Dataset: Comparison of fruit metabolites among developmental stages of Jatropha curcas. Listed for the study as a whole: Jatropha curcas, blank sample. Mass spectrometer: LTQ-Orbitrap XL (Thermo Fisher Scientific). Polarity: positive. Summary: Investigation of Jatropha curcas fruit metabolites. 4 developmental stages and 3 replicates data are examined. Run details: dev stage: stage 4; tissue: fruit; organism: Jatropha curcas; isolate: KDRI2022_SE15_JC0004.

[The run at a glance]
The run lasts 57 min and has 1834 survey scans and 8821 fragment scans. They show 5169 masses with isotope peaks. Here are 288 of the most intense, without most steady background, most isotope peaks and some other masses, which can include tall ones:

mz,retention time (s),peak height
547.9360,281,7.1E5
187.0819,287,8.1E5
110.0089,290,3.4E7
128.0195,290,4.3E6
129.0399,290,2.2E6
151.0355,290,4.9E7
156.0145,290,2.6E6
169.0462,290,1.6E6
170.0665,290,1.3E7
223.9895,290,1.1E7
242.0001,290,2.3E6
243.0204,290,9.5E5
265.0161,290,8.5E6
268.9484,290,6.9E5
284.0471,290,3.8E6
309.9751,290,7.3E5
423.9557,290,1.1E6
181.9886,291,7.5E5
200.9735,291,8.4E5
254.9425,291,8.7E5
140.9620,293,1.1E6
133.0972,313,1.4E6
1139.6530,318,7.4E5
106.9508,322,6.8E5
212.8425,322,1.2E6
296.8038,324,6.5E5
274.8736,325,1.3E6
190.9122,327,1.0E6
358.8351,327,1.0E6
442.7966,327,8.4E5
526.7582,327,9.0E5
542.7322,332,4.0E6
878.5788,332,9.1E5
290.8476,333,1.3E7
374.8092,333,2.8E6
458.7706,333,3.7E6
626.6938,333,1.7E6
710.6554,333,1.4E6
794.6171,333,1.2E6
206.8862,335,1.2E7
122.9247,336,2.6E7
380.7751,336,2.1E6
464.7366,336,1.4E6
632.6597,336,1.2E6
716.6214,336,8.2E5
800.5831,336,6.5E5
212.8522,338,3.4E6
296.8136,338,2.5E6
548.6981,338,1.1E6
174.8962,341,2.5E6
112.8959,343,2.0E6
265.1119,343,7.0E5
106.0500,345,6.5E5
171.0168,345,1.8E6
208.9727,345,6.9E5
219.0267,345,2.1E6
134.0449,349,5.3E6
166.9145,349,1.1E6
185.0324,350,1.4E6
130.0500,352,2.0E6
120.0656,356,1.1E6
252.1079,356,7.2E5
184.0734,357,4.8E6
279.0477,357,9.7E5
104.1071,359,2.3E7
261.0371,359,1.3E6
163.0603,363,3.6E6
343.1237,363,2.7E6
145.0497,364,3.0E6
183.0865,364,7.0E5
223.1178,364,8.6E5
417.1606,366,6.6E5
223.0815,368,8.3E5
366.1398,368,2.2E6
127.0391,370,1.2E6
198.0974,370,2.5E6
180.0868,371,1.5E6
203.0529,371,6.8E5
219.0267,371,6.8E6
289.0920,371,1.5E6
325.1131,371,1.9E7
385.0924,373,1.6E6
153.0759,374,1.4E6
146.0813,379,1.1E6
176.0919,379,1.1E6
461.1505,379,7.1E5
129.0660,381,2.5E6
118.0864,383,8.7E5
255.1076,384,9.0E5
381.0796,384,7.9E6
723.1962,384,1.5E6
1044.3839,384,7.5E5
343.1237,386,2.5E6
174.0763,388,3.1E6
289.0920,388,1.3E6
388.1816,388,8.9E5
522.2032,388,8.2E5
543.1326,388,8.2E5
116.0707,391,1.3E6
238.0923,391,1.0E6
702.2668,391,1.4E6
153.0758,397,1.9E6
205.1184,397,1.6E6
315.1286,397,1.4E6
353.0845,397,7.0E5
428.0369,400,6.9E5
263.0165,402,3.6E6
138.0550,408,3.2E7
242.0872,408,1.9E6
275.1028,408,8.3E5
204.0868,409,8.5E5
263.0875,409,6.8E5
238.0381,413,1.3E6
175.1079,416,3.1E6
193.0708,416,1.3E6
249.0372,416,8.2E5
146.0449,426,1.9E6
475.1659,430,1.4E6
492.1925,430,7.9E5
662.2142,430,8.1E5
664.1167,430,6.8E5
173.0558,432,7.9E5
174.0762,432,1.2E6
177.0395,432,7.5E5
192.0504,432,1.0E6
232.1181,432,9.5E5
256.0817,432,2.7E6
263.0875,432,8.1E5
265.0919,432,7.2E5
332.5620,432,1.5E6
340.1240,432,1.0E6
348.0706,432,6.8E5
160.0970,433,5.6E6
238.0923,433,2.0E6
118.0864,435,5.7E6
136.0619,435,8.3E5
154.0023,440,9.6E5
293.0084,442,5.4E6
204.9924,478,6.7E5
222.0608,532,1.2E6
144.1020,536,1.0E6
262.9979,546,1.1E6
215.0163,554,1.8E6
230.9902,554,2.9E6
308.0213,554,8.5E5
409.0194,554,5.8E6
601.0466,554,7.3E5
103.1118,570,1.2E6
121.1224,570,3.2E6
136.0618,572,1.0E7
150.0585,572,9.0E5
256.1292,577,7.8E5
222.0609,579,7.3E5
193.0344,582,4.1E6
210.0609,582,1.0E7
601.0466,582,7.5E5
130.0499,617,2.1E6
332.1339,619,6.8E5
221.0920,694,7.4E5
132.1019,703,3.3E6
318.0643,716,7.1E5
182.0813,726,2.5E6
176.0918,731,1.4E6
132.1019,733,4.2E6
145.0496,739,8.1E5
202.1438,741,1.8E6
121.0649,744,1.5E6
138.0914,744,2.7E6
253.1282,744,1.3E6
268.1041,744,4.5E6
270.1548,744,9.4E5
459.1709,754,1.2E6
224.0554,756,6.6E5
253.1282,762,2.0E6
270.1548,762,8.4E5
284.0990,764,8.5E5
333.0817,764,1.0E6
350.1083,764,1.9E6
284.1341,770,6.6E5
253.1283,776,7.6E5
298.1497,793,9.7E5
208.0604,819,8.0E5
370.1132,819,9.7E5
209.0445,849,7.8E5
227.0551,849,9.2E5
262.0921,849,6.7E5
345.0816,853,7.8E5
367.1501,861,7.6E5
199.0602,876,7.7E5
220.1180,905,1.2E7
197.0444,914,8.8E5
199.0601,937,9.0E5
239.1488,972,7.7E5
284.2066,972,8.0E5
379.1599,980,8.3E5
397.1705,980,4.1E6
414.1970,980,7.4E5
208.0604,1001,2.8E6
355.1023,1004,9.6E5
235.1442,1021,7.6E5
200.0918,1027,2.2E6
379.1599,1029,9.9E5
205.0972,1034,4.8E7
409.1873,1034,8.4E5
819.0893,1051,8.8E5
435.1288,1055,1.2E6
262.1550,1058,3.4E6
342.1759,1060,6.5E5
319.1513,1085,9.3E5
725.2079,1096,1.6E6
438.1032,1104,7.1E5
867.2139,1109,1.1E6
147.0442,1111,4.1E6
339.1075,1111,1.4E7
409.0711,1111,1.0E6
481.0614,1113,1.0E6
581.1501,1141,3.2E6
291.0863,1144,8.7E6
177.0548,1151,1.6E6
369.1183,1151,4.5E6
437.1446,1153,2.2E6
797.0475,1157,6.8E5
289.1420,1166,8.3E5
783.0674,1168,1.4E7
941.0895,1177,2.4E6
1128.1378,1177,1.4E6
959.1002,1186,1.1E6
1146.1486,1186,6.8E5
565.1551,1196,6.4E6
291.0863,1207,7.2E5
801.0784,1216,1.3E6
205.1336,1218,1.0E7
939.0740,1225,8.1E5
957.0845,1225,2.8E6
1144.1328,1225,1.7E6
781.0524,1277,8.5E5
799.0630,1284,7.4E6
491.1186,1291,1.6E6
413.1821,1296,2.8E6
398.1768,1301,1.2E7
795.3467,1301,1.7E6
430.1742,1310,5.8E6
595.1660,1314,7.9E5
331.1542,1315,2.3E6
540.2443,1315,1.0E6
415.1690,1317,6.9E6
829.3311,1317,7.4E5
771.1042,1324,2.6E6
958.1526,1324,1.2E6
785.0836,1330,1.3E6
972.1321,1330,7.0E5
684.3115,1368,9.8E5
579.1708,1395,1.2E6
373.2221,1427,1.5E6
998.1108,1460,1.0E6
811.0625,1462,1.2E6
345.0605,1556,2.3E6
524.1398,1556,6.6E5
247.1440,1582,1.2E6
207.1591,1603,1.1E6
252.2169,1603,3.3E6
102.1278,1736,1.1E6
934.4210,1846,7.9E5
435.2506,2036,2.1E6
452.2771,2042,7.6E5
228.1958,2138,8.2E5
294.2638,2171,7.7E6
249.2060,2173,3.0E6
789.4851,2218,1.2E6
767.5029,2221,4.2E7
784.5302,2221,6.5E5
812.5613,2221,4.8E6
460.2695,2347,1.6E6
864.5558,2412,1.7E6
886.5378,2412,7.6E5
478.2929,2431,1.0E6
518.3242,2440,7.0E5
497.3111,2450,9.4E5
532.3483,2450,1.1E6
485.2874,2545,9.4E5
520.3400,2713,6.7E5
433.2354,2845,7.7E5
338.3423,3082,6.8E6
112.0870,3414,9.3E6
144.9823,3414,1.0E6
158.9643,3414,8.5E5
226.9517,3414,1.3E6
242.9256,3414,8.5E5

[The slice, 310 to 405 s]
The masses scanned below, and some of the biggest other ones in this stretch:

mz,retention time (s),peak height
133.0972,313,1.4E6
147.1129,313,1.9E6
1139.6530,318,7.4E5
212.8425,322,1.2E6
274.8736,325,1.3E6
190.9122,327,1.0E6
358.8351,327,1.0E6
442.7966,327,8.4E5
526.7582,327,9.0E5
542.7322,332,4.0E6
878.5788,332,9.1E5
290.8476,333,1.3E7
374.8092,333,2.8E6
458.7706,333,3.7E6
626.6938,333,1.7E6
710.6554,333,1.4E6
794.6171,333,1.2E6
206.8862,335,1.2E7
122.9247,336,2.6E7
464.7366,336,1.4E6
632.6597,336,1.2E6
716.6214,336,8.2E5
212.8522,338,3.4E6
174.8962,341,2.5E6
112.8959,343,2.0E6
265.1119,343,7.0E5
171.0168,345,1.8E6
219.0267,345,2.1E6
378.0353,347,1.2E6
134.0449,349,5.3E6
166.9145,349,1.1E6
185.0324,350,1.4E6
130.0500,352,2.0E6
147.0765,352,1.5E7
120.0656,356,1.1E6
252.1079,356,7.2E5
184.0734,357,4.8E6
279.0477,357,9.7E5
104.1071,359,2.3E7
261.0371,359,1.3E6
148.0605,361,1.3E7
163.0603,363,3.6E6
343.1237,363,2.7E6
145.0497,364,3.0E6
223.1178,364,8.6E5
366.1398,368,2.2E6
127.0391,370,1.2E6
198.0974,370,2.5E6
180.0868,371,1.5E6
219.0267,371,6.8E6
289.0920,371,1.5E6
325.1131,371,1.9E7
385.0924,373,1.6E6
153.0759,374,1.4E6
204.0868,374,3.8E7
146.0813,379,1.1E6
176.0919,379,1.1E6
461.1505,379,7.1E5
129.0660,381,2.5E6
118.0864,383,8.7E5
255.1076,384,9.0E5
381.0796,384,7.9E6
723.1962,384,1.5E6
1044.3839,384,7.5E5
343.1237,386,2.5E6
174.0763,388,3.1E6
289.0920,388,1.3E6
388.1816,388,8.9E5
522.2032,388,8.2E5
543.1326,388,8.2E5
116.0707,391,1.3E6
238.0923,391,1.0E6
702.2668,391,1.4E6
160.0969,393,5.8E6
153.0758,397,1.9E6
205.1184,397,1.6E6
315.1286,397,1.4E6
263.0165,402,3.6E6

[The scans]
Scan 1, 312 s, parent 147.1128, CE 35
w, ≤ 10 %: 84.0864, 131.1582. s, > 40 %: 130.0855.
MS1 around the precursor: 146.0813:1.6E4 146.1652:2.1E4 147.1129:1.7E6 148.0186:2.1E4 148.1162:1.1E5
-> The ion is C6H15N2O2+. Estimated probability 0.98.
Peaks: m/z 130.0855 C6H12NO2+ (loss of NH3)

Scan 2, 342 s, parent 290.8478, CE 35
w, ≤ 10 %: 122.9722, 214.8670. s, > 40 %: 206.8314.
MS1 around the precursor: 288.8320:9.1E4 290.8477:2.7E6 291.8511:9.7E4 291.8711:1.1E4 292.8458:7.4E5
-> Reads as inorganic or metal-containing ion. Estimated probability 0.65.

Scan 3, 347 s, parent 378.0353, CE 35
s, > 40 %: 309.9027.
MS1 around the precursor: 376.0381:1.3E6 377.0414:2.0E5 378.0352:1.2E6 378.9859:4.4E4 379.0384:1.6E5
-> Reads as inorganic or metal-containing ion. A better scan would help confirm this. Estimated probability 0.78.

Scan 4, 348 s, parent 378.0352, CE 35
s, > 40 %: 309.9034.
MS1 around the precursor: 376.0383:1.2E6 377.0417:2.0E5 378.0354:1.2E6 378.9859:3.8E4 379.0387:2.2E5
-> Reads as inorganic or metal-containing ion. A better scan would help confirm this. Estimated probability 0.78.

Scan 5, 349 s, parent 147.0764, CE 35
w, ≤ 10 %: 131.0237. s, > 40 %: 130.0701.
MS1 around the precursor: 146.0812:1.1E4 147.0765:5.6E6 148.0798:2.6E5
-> Tentative composition C5H11N2O3+. Much of the strong signal is not assigned to this ion.

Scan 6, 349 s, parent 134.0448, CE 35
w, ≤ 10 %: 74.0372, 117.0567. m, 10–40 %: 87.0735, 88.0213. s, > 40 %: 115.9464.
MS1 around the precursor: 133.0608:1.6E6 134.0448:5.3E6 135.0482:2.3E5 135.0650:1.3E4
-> Tentative composition C4H8NO4+. A better scan would help confirm this. Much of the strong signal is not assigned to this ion.

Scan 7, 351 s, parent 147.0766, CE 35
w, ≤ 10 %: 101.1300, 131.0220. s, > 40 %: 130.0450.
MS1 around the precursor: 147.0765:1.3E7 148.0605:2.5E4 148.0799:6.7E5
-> The ion is C5H11N2O3+. A better scan would help confirm this. Much of the strong signal is not assigned to this ion.

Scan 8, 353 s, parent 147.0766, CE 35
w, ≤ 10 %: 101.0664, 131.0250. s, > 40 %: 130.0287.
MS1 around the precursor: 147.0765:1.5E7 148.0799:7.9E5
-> Tentative composition C5H11N2O3+. A better scan would help confirm this. Much of the strong signal is not assigned to this ion.

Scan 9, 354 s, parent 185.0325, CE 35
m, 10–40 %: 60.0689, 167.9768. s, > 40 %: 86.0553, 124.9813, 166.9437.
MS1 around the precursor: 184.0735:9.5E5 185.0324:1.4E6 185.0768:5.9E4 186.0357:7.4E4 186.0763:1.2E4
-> Tentative composition C5H10KN2O3+. Another ion of the same compound would help confirm this. Much of the strong signal is not assigned to this ion.

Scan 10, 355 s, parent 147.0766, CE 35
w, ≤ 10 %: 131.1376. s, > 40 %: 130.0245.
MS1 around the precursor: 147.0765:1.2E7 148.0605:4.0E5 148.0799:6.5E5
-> The ion is C5H11N2O3+. A better scan would help confirm this. Much of the strong signal is not assigned to this ion.

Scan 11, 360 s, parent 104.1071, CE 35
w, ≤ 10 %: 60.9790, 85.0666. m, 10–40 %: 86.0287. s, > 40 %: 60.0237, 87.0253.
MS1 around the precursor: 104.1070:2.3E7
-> The ion is C5H14NO+. A better scan would help confirm this. Much of the strong signal is not assigned to this ion.

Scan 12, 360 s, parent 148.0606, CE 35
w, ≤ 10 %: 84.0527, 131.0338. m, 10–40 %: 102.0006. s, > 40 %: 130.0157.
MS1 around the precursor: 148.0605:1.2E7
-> Tentative composition C5H10NO4+. A better scan would help confirm this. Much of the strong signal is not assigned to this ion.

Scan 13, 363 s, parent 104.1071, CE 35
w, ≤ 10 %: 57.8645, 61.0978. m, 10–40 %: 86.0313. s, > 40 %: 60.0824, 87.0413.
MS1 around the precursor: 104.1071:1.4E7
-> The ion is C5H14NO+. Much of the strong signal is not assigned to this ion.

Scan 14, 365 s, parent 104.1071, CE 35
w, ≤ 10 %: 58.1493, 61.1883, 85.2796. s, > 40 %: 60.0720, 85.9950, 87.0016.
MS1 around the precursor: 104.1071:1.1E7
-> The ion is C5H14NO+. A better scan would help confirm this. Much of the strong signal is not assigned to this ion.

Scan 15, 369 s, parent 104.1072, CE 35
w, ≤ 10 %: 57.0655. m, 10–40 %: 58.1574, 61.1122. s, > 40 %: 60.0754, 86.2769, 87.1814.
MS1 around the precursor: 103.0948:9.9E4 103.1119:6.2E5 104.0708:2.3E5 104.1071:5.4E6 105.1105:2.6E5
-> Tentative composition C5H14NO+. A better scan would help confirm this. Much of the strong signal is not assigned to this ion.

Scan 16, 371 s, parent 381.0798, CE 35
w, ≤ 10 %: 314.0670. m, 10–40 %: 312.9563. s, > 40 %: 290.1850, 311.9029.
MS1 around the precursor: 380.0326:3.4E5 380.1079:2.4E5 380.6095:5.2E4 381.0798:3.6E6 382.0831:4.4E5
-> Reads as inorganic or metal-containing ion. Estimated probability 0.65.

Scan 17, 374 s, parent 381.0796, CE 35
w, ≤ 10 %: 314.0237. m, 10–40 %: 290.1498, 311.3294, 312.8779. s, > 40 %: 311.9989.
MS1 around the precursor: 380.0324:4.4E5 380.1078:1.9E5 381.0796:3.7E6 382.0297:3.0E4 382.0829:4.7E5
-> Reads as inorganic or metal-containing ion. A better scan would help confirm this. Estimated probability 0.78.

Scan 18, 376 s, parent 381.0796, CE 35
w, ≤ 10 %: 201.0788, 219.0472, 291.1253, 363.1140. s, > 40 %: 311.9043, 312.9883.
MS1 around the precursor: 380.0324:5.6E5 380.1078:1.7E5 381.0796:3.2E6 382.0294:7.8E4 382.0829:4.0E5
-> Reads as inorganic or metal-containing ion. A better scan would help confirm this. Estimated probability 0.78.

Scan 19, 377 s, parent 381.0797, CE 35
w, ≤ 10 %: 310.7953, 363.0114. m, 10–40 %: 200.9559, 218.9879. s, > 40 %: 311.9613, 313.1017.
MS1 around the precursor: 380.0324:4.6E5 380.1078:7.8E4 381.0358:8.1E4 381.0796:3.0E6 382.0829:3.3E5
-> Reads as inorganic or metal-containing ion. A better scan would help confirm this. Estimated probability 0.78.

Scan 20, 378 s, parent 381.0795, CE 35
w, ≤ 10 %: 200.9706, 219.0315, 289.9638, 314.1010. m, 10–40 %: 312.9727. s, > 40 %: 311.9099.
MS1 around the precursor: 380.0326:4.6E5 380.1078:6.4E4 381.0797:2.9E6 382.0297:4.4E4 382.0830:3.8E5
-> Reads as inorganic or metal-containing ion. Estimated probability 0.80.

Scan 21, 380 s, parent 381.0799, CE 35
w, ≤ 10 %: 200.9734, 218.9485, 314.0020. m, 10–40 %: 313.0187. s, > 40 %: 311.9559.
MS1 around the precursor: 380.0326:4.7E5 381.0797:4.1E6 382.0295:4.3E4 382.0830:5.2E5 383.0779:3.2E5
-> Reads as inorganic or metal-containing ion. Estimated probability 0.65.

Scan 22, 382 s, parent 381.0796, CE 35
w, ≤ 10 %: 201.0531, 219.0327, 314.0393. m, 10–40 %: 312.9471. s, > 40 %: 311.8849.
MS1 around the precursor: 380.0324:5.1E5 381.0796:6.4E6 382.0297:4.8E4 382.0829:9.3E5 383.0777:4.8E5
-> Reads as inorganic or metal-containing ion. A better scan would help confirm this. Estimated probability 0.78.

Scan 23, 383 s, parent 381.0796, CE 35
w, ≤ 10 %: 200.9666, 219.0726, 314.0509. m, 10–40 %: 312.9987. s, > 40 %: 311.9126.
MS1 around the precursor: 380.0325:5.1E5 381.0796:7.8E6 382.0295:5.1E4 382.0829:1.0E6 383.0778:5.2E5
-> Reads as inorganic or metal-containing ion. Estimated probability 0.80.

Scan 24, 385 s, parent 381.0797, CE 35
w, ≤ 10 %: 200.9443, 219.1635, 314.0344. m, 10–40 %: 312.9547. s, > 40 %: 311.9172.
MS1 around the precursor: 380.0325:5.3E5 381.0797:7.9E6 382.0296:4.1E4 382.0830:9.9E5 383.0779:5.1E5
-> Reads as inorganic or metal-containing ion. Estimated probability 0.65.

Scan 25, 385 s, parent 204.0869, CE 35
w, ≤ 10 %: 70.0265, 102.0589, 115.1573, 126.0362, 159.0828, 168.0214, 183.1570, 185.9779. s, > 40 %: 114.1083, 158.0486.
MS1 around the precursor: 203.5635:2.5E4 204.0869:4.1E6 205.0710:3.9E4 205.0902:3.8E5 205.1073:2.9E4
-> Tentative composition C8H14NO5+. Another ion of the same compound would help confirm this. Much of the strong signal is not assigned to this ion.

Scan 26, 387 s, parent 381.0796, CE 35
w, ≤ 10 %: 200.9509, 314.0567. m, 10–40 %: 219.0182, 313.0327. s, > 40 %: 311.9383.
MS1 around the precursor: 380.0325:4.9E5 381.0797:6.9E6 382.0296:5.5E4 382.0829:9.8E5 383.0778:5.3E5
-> Reads as inorganic or metal-containing ion. A better scan would help confirm this. Estimated probability 0.78.

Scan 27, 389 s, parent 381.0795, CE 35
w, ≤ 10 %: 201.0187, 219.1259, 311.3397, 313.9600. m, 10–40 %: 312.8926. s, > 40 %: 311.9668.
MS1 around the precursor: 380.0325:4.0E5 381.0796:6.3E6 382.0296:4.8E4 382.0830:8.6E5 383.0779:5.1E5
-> Reads as inorganic or metal-containing ion. A better scan would help confirm this. Estimated probability 0.78.

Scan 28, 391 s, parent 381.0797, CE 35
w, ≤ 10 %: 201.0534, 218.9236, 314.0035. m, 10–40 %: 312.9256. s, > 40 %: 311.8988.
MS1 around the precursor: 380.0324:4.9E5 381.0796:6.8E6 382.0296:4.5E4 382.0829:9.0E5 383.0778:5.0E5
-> Reads as inorganic or metal-containing ion. Estimated probability 0.65.

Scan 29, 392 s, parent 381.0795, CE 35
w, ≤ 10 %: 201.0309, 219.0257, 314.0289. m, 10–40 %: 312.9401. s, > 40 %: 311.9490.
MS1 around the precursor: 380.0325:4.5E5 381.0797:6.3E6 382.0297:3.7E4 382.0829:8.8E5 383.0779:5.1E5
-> Reads as inorganic or metal-containing ion. A better scan would help confirm this. Estimated probability 0.78.

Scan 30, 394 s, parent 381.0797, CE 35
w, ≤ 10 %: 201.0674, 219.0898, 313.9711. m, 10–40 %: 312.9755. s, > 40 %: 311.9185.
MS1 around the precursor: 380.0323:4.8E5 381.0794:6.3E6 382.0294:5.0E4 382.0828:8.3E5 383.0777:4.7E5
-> Reads as inorganic or metal-containing ion. Estimated probability 0.65.

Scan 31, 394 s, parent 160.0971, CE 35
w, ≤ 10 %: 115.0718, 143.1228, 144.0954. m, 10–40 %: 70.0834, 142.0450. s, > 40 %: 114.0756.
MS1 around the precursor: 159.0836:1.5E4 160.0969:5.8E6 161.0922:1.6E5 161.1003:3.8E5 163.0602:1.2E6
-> The ion is C7H14NO3+. A better scan would help confirm this. Much of the strong signal is not assigned to this ion.

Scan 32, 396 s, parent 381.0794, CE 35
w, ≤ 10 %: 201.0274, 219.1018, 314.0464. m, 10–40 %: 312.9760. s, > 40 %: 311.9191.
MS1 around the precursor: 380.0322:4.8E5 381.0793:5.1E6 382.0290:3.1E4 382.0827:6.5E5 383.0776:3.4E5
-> Reads as inorganic or metal-containing ion. A better scan would help confirm this. Estimated probability 0.78.

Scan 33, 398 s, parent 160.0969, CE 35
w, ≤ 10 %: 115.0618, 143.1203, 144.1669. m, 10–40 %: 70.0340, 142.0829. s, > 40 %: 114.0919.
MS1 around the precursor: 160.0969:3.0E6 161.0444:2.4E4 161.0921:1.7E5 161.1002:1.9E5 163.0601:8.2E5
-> Tentative composition C7H14NO3+. Estimated probability 0.89.
Candidates for C7H13NO3 [M+H]+, with the chance of each: 4-hydroxy-1-methylpiperidine-2-carboxylic acid, CN1CCC(O)CC1C(=O)O (0.08) | Betonicine, C[N+]1(C)CC(O)CC1C(=O)[O-] (0.05) | other (0.87)
Peaks: m/z 114.0919 C6H12NO+ (loss of CH2O2)

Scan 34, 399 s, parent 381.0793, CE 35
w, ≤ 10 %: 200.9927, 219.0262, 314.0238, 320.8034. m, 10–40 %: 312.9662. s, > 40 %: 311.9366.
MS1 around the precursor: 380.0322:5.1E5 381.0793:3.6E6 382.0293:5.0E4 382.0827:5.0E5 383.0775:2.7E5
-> Reads as inorganic or metal-containing ion. A better scan would help confirm this. Estimated probability 0.78.

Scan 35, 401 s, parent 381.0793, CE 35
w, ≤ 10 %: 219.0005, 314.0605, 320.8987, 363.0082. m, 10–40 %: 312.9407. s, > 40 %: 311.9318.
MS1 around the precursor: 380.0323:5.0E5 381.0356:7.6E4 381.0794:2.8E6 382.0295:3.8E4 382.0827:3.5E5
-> Reads as inorganic or metal-containing ion. A better scan would help confirm this. Estimated probability 0.78.

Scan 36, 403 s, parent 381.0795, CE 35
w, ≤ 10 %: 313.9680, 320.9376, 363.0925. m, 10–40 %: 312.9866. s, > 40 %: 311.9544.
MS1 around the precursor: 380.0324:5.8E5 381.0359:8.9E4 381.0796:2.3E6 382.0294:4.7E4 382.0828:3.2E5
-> Reads as inorganic or metal-containing ion. Estimated probability 0.65.

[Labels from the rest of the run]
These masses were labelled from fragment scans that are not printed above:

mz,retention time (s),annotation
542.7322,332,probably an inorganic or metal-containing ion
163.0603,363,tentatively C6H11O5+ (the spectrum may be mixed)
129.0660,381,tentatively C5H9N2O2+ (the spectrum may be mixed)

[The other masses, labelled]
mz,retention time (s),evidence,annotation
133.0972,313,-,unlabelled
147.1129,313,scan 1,C6H15N2O2+
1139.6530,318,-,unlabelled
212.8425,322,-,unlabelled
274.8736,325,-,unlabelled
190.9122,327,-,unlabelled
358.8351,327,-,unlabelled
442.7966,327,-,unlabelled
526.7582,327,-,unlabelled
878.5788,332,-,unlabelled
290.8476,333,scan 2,probably an inorganic or metal-containing ion
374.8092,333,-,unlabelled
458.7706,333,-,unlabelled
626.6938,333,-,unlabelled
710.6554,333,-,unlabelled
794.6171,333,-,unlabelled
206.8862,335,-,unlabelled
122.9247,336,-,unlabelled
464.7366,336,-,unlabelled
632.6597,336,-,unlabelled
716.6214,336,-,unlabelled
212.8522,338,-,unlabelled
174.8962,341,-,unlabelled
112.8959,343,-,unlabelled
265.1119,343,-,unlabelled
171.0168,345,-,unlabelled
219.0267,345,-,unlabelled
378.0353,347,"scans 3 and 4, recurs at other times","probably an inorganic or metal-containing ion (perhaps background, or a peak's tail)"
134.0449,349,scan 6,tentatively C4H8NO4+ (the spectrum may be mixed)
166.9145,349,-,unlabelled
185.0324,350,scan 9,tentatively C5H10KN2O3+ (the spectrum may be mixed)
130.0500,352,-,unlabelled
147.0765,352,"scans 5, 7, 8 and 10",tentatively C5H11N2O3+ (the spectrum may be mixed)
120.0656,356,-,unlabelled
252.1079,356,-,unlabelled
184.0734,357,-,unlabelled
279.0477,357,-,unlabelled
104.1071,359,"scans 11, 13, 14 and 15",probably C5H14NO+ (the spectrum may be mixed)
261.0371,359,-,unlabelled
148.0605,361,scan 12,tentatively C5H10NO4+ (the spectrum may be mixed)
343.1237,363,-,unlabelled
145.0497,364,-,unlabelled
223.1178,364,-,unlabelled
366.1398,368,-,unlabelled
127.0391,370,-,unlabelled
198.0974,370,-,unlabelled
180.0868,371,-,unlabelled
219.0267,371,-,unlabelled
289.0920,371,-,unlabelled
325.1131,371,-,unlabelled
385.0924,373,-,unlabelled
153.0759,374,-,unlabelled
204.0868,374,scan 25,tentatively C8H14NO5+ (the spectrum may be mixed)
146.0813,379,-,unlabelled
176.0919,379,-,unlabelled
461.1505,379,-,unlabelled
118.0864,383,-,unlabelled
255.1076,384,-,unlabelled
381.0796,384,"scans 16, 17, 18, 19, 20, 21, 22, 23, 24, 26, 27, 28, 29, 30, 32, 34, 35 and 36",probably an inorganic or metal-containing ion
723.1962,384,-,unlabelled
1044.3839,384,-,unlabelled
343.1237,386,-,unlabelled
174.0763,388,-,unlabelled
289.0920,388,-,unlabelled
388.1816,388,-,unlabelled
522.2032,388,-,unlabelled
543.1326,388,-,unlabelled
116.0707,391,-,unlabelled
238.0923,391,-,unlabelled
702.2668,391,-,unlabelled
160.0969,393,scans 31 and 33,probably C7H14NO3+ (the spectrum may be mixed)
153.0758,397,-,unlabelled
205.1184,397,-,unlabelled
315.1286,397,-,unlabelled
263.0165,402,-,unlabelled